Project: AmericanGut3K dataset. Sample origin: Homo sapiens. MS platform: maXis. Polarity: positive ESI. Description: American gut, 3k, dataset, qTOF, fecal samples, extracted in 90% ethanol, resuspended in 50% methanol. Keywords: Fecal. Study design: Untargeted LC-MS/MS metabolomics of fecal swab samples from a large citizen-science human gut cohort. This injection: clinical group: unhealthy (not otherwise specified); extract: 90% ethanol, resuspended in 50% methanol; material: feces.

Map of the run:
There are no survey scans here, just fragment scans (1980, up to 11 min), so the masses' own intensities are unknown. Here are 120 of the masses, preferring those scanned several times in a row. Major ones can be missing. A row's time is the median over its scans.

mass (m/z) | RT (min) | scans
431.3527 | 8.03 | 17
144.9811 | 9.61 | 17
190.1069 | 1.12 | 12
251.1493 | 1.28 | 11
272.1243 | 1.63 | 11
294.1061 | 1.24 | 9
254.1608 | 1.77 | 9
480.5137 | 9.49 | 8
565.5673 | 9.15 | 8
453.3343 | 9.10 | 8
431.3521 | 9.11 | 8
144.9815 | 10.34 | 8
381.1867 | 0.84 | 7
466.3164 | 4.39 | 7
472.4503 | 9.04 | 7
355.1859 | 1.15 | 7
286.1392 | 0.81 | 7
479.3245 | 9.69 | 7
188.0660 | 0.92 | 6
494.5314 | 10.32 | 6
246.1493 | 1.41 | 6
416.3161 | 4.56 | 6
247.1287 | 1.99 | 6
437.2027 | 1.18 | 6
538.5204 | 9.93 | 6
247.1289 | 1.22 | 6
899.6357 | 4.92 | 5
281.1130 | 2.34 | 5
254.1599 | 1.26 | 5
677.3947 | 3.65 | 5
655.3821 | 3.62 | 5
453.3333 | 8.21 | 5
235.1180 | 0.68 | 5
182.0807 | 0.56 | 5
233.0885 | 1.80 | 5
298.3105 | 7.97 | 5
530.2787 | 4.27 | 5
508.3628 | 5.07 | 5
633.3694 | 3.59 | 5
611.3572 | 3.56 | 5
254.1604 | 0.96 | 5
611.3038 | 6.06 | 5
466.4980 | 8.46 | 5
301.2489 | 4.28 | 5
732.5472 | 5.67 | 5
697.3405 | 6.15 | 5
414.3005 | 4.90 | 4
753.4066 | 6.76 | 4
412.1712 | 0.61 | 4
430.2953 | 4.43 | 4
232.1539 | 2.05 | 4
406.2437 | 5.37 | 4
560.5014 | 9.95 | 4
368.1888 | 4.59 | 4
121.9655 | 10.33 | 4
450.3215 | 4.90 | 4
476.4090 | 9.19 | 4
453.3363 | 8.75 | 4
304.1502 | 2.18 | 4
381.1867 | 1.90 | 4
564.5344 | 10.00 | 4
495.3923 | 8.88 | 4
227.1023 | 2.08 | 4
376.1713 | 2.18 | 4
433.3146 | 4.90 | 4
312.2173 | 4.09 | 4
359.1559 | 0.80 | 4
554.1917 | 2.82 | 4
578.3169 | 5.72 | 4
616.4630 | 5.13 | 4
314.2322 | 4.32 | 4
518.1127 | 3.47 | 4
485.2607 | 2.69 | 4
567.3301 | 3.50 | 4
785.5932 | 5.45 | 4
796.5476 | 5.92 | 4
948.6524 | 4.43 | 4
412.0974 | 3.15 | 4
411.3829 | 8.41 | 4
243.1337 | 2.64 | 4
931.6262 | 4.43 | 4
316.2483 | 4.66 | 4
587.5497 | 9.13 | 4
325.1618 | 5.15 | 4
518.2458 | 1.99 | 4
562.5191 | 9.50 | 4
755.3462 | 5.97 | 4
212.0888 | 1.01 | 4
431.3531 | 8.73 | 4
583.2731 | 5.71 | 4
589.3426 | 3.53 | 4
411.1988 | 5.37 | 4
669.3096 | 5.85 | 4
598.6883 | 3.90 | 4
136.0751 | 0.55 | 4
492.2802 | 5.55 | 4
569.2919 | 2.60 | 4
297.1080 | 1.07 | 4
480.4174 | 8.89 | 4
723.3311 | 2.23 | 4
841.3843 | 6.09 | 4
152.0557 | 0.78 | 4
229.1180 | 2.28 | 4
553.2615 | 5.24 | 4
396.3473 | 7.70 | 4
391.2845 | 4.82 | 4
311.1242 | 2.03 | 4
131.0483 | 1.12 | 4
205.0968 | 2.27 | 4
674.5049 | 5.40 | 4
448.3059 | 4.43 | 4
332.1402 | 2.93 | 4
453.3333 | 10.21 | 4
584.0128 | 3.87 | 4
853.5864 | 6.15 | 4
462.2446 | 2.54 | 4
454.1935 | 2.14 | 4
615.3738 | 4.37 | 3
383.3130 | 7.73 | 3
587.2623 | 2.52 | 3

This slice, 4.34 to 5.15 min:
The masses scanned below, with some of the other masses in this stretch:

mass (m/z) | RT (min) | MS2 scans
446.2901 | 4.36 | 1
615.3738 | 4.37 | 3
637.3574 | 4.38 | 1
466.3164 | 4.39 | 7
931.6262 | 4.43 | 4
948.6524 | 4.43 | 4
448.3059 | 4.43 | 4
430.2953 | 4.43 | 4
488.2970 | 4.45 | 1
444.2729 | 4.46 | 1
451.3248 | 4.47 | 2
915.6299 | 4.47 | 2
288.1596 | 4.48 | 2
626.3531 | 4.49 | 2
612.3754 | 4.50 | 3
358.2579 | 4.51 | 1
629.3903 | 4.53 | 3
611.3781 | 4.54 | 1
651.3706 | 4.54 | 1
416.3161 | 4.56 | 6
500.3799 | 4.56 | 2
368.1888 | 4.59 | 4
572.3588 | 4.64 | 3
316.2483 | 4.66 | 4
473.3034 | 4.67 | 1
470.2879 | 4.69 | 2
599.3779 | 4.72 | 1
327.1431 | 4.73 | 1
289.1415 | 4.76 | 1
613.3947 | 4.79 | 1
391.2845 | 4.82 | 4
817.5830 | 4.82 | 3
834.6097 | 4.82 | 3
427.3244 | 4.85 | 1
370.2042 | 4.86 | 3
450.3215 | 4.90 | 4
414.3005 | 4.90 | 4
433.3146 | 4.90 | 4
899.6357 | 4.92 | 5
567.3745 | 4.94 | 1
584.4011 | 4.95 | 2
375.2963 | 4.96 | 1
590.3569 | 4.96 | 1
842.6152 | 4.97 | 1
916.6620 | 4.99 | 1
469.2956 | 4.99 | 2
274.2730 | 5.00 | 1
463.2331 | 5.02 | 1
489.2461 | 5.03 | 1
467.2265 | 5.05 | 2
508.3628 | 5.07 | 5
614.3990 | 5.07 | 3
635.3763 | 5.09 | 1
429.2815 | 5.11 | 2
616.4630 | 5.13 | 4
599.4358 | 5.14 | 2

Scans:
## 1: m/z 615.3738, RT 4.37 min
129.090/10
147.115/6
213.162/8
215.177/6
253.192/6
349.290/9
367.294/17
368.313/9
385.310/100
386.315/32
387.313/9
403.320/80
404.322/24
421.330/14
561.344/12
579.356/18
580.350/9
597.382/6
Likely formula C32H54O11 ([M+H]+, ion C32H55O11+).
Fragment ions: 129.090: C7H13O2+; 213.162: C16H21+; 215.177: C16H23+; 385.310: C26H41O2+; 403.320: C26H43O3+; 421.330: C26H45O4+ (C6H10O7 lost)

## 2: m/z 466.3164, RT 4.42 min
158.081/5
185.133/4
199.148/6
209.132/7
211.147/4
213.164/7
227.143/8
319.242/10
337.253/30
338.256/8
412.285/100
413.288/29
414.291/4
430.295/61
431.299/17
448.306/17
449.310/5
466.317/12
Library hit: glycocholic acid; C26H43NO6; [M+H]+; CC(CCC(=O)NCC(=O)O)C1CCC2C3C(O)CC4CC(O)CCC4(C)C3CC(O)C12C.
Fragment ions: 158.081: C7H12NO3+ (*C(C)CCC(=O)NCC(=O)O); 185.133: C14H17+; 199.148: C15H19+; 209.132: C16H17+; 211.147: C16H19+; 213.164: C16H21+; 227.143: C16H19O+; 319.242: C24H31+; 337.253: C24H33O+; 412.285: C26H38NO3+ (3 H2O lost); 430.295: C26H40NO4+ (2 H2O lost); 448.306: C26H42NO5+ (H2O lost); 466.317: C26H44NO6+ precursor

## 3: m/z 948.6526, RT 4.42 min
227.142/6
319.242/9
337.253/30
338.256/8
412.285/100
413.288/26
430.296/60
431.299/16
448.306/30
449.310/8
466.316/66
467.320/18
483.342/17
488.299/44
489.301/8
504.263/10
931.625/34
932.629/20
Elutes with scan 2, and the two masses fit one molecule, C26H43NO6, as [M+H]+ there and [2M+NH4]+ here. Likely glycocholic acid, CC(CCC(=O)NCC(=O)O)C1CCC2C3C(O)CC4CC(O)CCC4(C)C3CC(O)C12C or a close isomer (C26H43NO6, [2M+NH4]+). This ion alone may not settle the call.
Fragment ions: 227.142: C16H19O+; 319.242: C24H31+; 337.253: C24H33O+; 466.316: C26H44NO6+; 488.299: C28H42NO6+; 504.263: C33H34N3O2+; 931.625: C52H87N2O12+ (NH3 lost); 932.629: C52H88N2O12+•

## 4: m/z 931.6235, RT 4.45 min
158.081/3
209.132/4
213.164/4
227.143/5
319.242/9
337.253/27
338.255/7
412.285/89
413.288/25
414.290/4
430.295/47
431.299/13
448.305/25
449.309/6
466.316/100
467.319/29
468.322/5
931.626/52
Appears at about the same time as scan 2, and together they fit one molecule, C26H43NO6, as [M+H]+ there and [2M+H]+ here. That would make the ion C52H87N2O12+.
Fragment ions: 209.132: C16H17+; 227.143: C16H19O+; 319.242: C24H31+; 337.253: C24H33O+; 430.295: C26H40NO4+; 448.305: C26H42NO5+; 466.316: C26H44NO6+; 931.626: C52H87N2O12+ precursor

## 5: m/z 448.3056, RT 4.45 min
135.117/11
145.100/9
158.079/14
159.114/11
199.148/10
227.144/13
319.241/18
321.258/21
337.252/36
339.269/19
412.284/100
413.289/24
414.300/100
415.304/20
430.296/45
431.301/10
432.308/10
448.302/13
Appears at about the same time as scan 2, and the two masses fit one molecule, C26H43NO6, as [M+H]+ there and [M+H-H2O]+ here. So this ion is probably C26H42NO5+.
Fragment ions: 135.117: C10H15+; 145.100: C11H13+; 199.148: C15H19+; 319.241: C24H31+; 321.258: C24H33+; 337.252: C24H33O+; 339.269: C24H35O+ (C2H7NO4 lost); 412.284: C26H38NO3+ (2 H2O lost); 430.296: C26H40NO4+ (H2O lost); 448.302: C26H42NO5+ precursor

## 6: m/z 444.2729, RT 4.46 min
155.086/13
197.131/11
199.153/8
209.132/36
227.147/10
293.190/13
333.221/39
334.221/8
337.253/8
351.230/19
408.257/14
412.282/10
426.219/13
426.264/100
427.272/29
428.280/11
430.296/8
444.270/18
Ion formula probably C26H38NO5+.
Fragment ions: 197.131: C15H17+; 209.132: C16H17+; 293.190: C21H25O+ (C5H13NO4 lost); 333.221: C24H29O+; 337.253: C24H33O+ (C2H5NO4 lost); 351.230: C24H31O2+ (C2H7NO3 lost); 426.264: C26H36NO4+ (H2O lost); 427.272: C26H37NO4+•; 444.270: C26H38NO5+ precursor

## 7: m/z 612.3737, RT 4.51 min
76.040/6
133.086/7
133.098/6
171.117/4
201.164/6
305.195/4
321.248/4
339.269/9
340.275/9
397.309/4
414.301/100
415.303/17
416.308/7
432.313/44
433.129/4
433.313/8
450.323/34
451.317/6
Likely formula C32H53NO10 ([M+H]+, ion C32H54NO10+). Class: Steroids and steroid derivatives.
Fragment ions: 133.086: C6H13O3+; 201.164: C15H21+; 397.309: C27H41O2+; 414.301: C26H40NO3+ (C6H14O7 lost); 451.317: C30H43O3+
Candidates for C32H53NO10 [M+H]+, with the chance of each: CC(CCC(=O)NCC(=O)O)C1CCC2C3C(O)CC4CC(OC5OC(CO)C(O)C(O)C5O)CCC4(C)C3CCC12C (in silico), p=0.09; CC(CCC(=O)NCC(=O)O)C1CCC2C3CCC4CC(OC5OC(CO)C(O)C(O)C5O)CCC4(C)C3CC(O)C12C, p=0.06; CC(CCC(=O)NCC(=O)O)C1CCC2C3C(OC4OC(CO)C(O)C(O)C4O)CC4CC(O)CCC4(C)C3CCC12C (in silico), p=0.03; other, p=0.82

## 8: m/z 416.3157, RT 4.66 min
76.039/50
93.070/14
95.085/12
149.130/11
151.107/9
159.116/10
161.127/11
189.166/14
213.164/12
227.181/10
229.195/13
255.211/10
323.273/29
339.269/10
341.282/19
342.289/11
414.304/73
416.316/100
Composition C26H42NO3+; not identified further. Class: Steroids and steroid derivatives.
Fragment ions: 76.039: C2H6NO2+; 93.070: C7H9+; 95.085: C7H11+; 159.116: C12H15+; 213.164: C16H21+; 229.195: C17H25+ (C9H17NO3 lost); 323.273: C24H35+ (C2H7NO3 lost); 341.282: C24H37O+ (C2H5NO2 lost); 342.289: C24H38O+•; 416.316: C26H42NO3+ precursor

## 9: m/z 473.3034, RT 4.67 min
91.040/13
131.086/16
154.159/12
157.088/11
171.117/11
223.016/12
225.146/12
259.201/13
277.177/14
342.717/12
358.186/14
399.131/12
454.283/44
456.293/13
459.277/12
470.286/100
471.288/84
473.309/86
Fragments with one fitting formula: 171.117 C13H15+, 154.159 C10H20N+, 131.086 C10H11+.

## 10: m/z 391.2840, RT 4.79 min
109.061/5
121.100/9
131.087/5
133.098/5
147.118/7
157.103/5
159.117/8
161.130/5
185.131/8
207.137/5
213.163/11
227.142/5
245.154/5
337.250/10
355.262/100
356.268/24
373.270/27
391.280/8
Composition C24H39O4+; not identified further.
Fragment ions: 121.100: C9H13+; 159.117: C12H15+; 185.131: C14H17+; 207.137: C13H19O2+ (C11H20O2 lost); 213.163: C16H21+ (C8H18O4 lost); 245.154: C16H21O2+ (C8H18O2 lost); 337.250: C24H33O+ (3 H2O lost); 355.262: C24H35O2+ (2 H2O lost); 373.270: C24H37O3+ (H2O lost); 391.280: C24H39O4+ precursor

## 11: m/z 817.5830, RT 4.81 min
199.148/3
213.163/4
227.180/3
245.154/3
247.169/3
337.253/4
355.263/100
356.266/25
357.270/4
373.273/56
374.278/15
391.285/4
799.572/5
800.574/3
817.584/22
Composition C48H81O10+; not identified further.
Fragment ions: 213.163: C16H21+; 337.253: C24H33O+; 355.263: C24H35O2+; 373.273: C24H37O3+; 391.285: C24H39O4+; 799.572: C48H79O9+ (H2O lost); 817.584: C48H81O10+ precursor

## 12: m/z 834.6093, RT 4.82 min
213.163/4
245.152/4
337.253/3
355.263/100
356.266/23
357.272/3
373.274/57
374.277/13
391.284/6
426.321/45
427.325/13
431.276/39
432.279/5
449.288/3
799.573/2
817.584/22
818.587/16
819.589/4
Composition C48H84NO10+; not identified further.
Fragment ions: 355.263: C24H35O2+; 373.274: C24H37O3+; 391.284: C24H39O4+; 426.321: C24H44NO5+; 431.276: C26H39O5+; 818.587: C48H82O10+•

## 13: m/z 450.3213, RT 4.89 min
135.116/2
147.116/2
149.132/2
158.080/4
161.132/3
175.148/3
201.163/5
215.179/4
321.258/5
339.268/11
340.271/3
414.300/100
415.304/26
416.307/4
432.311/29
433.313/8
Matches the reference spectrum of Glycoursodeoxycholic acid. Formula C26H43NO5, ion [M+H]+, structure CC(CCC(=O)NCC(=O)O)C1CCC2C3C(O)CC4CC(O)CCC4(C)C3CCC12C.
Fragment ions: 135.116: C10H15+; 147.116: C11H15+; 158.080: C7H12NO3+ (*C(C)CCC(=O)NCC(=O)O); 161.132: C12H17+; 175.148: C13H19+; 201.163: C15H21+; 215.179: C16H23+; 321.258: C24H33+; 339.268: C24H35O+; 414.300: C26H40NO3+ (2 H2O lost); 432.311: C26H42NO4+ (H2O lost)

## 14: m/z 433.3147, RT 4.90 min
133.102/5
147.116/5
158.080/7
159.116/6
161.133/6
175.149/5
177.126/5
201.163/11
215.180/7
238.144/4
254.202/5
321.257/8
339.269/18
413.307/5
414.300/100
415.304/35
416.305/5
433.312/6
Composition C23H45O7+; not identified further. Possibly formed in the source.

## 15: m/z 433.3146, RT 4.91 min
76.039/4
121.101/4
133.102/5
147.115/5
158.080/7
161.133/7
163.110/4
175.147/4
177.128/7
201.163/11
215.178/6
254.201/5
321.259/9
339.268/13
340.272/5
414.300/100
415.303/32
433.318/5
Composition C23H45O7+; not identified further. Possibly formed in the source.

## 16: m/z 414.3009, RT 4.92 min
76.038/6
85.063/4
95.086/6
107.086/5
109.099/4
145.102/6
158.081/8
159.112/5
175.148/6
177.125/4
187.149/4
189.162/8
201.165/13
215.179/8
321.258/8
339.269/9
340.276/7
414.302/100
Neutral losses: C2H5NO2 to 339.269. Fragments with one fitting formula: 107.086 C8H11+, 76.038 C2H6NO2+.

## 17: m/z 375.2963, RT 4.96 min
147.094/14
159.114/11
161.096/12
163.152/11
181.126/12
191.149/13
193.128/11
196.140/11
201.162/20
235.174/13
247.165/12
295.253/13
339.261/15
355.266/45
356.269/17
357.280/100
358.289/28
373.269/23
No annotation.

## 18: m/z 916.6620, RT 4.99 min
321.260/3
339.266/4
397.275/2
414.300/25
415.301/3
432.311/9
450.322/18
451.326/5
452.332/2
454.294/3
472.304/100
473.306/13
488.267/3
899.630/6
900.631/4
Composition C52H90N3O10+; not identified further. This ion alone may not settle the call.
Fragment ions: 450.322: C29H42N2O2+•; 472.304: C28H42NO5+; 899.630: C52H87N2O10+ (NH3 lost)

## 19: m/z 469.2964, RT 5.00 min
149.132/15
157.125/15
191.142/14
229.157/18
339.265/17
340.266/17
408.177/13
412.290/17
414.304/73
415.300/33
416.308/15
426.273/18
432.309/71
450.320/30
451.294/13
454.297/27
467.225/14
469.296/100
Fragments with one fitting formula: 149.132 C11H17+.

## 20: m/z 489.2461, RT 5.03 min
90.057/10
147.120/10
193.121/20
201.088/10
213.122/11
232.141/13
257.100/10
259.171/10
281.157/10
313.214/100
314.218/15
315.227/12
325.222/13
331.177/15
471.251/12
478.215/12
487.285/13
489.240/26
Ion formula probably C25H38NaO8+.
Fragment ions: 193.121: C12H17O2+; 201.088: C11H14NaO2+; 257.100: C12H17O6+; 281.157: C12H25O7+; 313.214: C21H29O2+ (C4H9NaO6 lost); 315.227: C19H32NaO2+ (C6H6O6 lost); 325.222: C15H33O7+ (C10H5NaO lost); 489.240: C25H38NaO8+ precursor

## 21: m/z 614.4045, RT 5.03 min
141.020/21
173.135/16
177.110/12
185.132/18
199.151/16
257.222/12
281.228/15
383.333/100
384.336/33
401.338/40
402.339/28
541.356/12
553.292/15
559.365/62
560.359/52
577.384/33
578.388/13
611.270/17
No annotation.

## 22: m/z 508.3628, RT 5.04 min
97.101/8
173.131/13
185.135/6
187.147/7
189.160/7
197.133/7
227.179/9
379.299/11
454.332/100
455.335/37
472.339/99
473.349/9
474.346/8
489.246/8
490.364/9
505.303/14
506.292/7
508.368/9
Likely formula C29H49NO6 ([M+H]+, ion C29H50NO6+).
Fragment ions: 97.101: C7H13+; 173.131: C13H17+; 187.147: C14H19+; 227.179: C17H23+; 379.299: C27H39O+; 472.339: C29H46NO4+ (2 H2O lost)

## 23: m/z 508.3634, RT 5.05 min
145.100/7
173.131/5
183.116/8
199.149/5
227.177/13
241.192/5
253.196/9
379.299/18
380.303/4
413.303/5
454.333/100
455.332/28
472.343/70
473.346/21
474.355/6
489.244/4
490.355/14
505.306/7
Likely formula C29H49NO6 ([M+H]+, ion C29H50NO6+).

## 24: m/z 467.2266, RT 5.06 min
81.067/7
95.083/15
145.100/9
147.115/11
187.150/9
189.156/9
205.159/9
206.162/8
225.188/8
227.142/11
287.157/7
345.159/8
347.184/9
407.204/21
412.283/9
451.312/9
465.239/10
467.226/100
Ion formula probably C22H36NaO9+. This scan alone may not settle the call.

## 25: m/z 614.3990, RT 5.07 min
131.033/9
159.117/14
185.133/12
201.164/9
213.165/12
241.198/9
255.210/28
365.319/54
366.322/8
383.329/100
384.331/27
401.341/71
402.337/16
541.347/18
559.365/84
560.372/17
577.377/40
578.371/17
Fragments with one fitting formula: 159.117 C12H15+.

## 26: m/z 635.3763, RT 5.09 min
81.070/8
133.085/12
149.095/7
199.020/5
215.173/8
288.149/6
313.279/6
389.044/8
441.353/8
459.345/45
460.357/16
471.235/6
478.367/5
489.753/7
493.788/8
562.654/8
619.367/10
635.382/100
Neutral losses: C6H8O6 to 459.345. Fragments with one fitting formula: 81.070 C6H9+.

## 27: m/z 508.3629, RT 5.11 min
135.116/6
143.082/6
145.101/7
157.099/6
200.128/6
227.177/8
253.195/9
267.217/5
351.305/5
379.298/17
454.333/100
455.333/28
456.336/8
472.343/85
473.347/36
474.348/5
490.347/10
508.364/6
Likely formula C29H49NO6 ([M+H]+, ion C29H50NO6+). This scan alone may not settle the call.
Fragment ions: 135.116: C10H15+; 145.101: C11H13+; 200.128: C10H18NO3+; 227.177: C17H23+; 253.195: C19H25+; 351.305: C26H39+; 379.298: C27H39O+; 455.333: C26H47O6+ (C3H3N lost); 472.343: C29H46NO4+ (2 H2O lost); 490.347: C29H48NO5+ (H2O lost); 508.364: C29H50NO6+ precursor

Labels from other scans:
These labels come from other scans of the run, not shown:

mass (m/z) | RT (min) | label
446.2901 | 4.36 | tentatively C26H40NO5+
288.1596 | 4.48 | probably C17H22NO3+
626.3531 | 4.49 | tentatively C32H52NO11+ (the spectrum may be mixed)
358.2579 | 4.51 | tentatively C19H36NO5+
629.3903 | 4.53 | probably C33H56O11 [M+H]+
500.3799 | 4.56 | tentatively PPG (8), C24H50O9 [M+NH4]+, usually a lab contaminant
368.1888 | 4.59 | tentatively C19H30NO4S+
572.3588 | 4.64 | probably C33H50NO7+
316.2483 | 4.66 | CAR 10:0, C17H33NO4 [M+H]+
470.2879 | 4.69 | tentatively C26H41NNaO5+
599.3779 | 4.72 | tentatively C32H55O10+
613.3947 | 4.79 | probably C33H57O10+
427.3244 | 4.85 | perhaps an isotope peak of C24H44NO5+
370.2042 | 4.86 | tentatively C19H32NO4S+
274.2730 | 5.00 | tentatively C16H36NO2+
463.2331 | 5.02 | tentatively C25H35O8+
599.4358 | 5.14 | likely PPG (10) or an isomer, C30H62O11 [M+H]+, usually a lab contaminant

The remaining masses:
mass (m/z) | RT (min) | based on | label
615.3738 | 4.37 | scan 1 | probably C32H54O11 [M+H]+
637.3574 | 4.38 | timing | probably [M+Na]+ of the molecule that gives 615.3738 (C32H54O11)
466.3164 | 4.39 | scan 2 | putatively glycocholic acid, C26H43NO6 [M+H]+
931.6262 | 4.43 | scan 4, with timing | probably [2M+H]+ of the molecule that gives 466.3164 (putatively glycocholic acid)
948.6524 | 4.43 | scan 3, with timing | probably [2M+NH4]+ of the molecule that gives 466.3164 (putatively glycocholic acid)
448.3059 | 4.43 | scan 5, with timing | probably [M+H-H2O]+ of the molecule that gives 466.3164 (putatively glycocholic acid)
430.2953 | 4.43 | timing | probably [M+H-2H2O]+ of the molecule that gives 466.3164 (putatively glycocholic acid)
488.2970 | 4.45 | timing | probably [M+Na]+ of the molecule that gives 466.3164 (putatively glycocholic acid)
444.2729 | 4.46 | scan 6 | tentatively C26H38NO5+
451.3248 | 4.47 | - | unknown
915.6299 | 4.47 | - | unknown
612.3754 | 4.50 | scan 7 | probably C32H53NO10 [M+H]+
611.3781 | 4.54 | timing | probably [M+H-H2O]+ of the molecule that gives 629.3903 (C33H56O11)
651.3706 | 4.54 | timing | probably [M+Na]+ of the molecule that gives 629.3903 (C33H56O11)
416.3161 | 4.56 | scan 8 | C26H42NO3+
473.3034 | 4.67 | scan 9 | unknown
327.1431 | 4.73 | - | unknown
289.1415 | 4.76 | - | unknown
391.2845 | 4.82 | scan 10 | C24H39O4+
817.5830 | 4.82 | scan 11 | C48H81O10+
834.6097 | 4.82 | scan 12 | C48H84NO10+
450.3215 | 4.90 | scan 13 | putatively Glycoursodeoxycholic acid, C26H43NO5 [M+H]+
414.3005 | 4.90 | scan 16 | unknown
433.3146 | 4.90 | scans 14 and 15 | probably C23H45O7+
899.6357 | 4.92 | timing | probably [2M+H]+ of the molecule that gives 450.3215 (putatively Glycoursodeoxycholic acid)
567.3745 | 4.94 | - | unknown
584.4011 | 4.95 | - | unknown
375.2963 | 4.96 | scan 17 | unknown
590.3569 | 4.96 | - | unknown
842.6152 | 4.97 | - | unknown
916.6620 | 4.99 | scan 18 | probably C52H90N3O10+
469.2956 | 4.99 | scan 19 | unknown
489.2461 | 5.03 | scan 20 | tentatively C25H38NaO8+
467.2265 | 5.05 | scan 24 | tentatively C22H36NaO9+
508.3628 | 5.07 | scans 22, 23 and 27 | probably C29H49NO6 [M+H]+
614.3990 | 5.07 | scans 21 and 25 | unknown
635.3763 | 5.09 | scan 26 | unknown
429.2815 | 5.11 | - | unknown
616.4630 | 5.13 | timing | probably [M+NH4]+ of the molecule that gives 599.4358 (likely PPG (10) or an isomer), usually a lab contaminant

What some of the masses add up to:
- At 4.37 min, 2 masses probably come from one molecule, C32H54O11: 615.3738 [M+H]+ and 637.3574 [M+Na]+.
- At 4.39 min, 6 masses probably come from one molecule, putatively glycocholic acid (C26H43NO6): 466.3164 [M+H]+, 488.2970 [M+Na]+, 448.3059 [M+H-H2O]+, 430.2953 [M+H-2H2O]+, 931.6262 [2M+H]+ and 948.6524 [2M+NH4]+.
- At 4.53 min, 3 masses probably come from one molecule, C33H56O11: 629.3903 [M+H]+, 651.3706 [M+Na]+ and 611.3781 [M+H-H2O]+.
- At 4.90 min, 2 masses probably come from one molecule, putatively Glycoursodeoxycholic acid (C26H43NO5): 450.3215 [M+H]+ and 899.6357 [2M+H]+.
- At 5.14 min, 2 masses probably come from one molecule, likely PPG (10) or an isomer (C30H62O11), usually a lab contaminant: 599.4358 [M+H]+ and 616.4630 [M+NH4]+.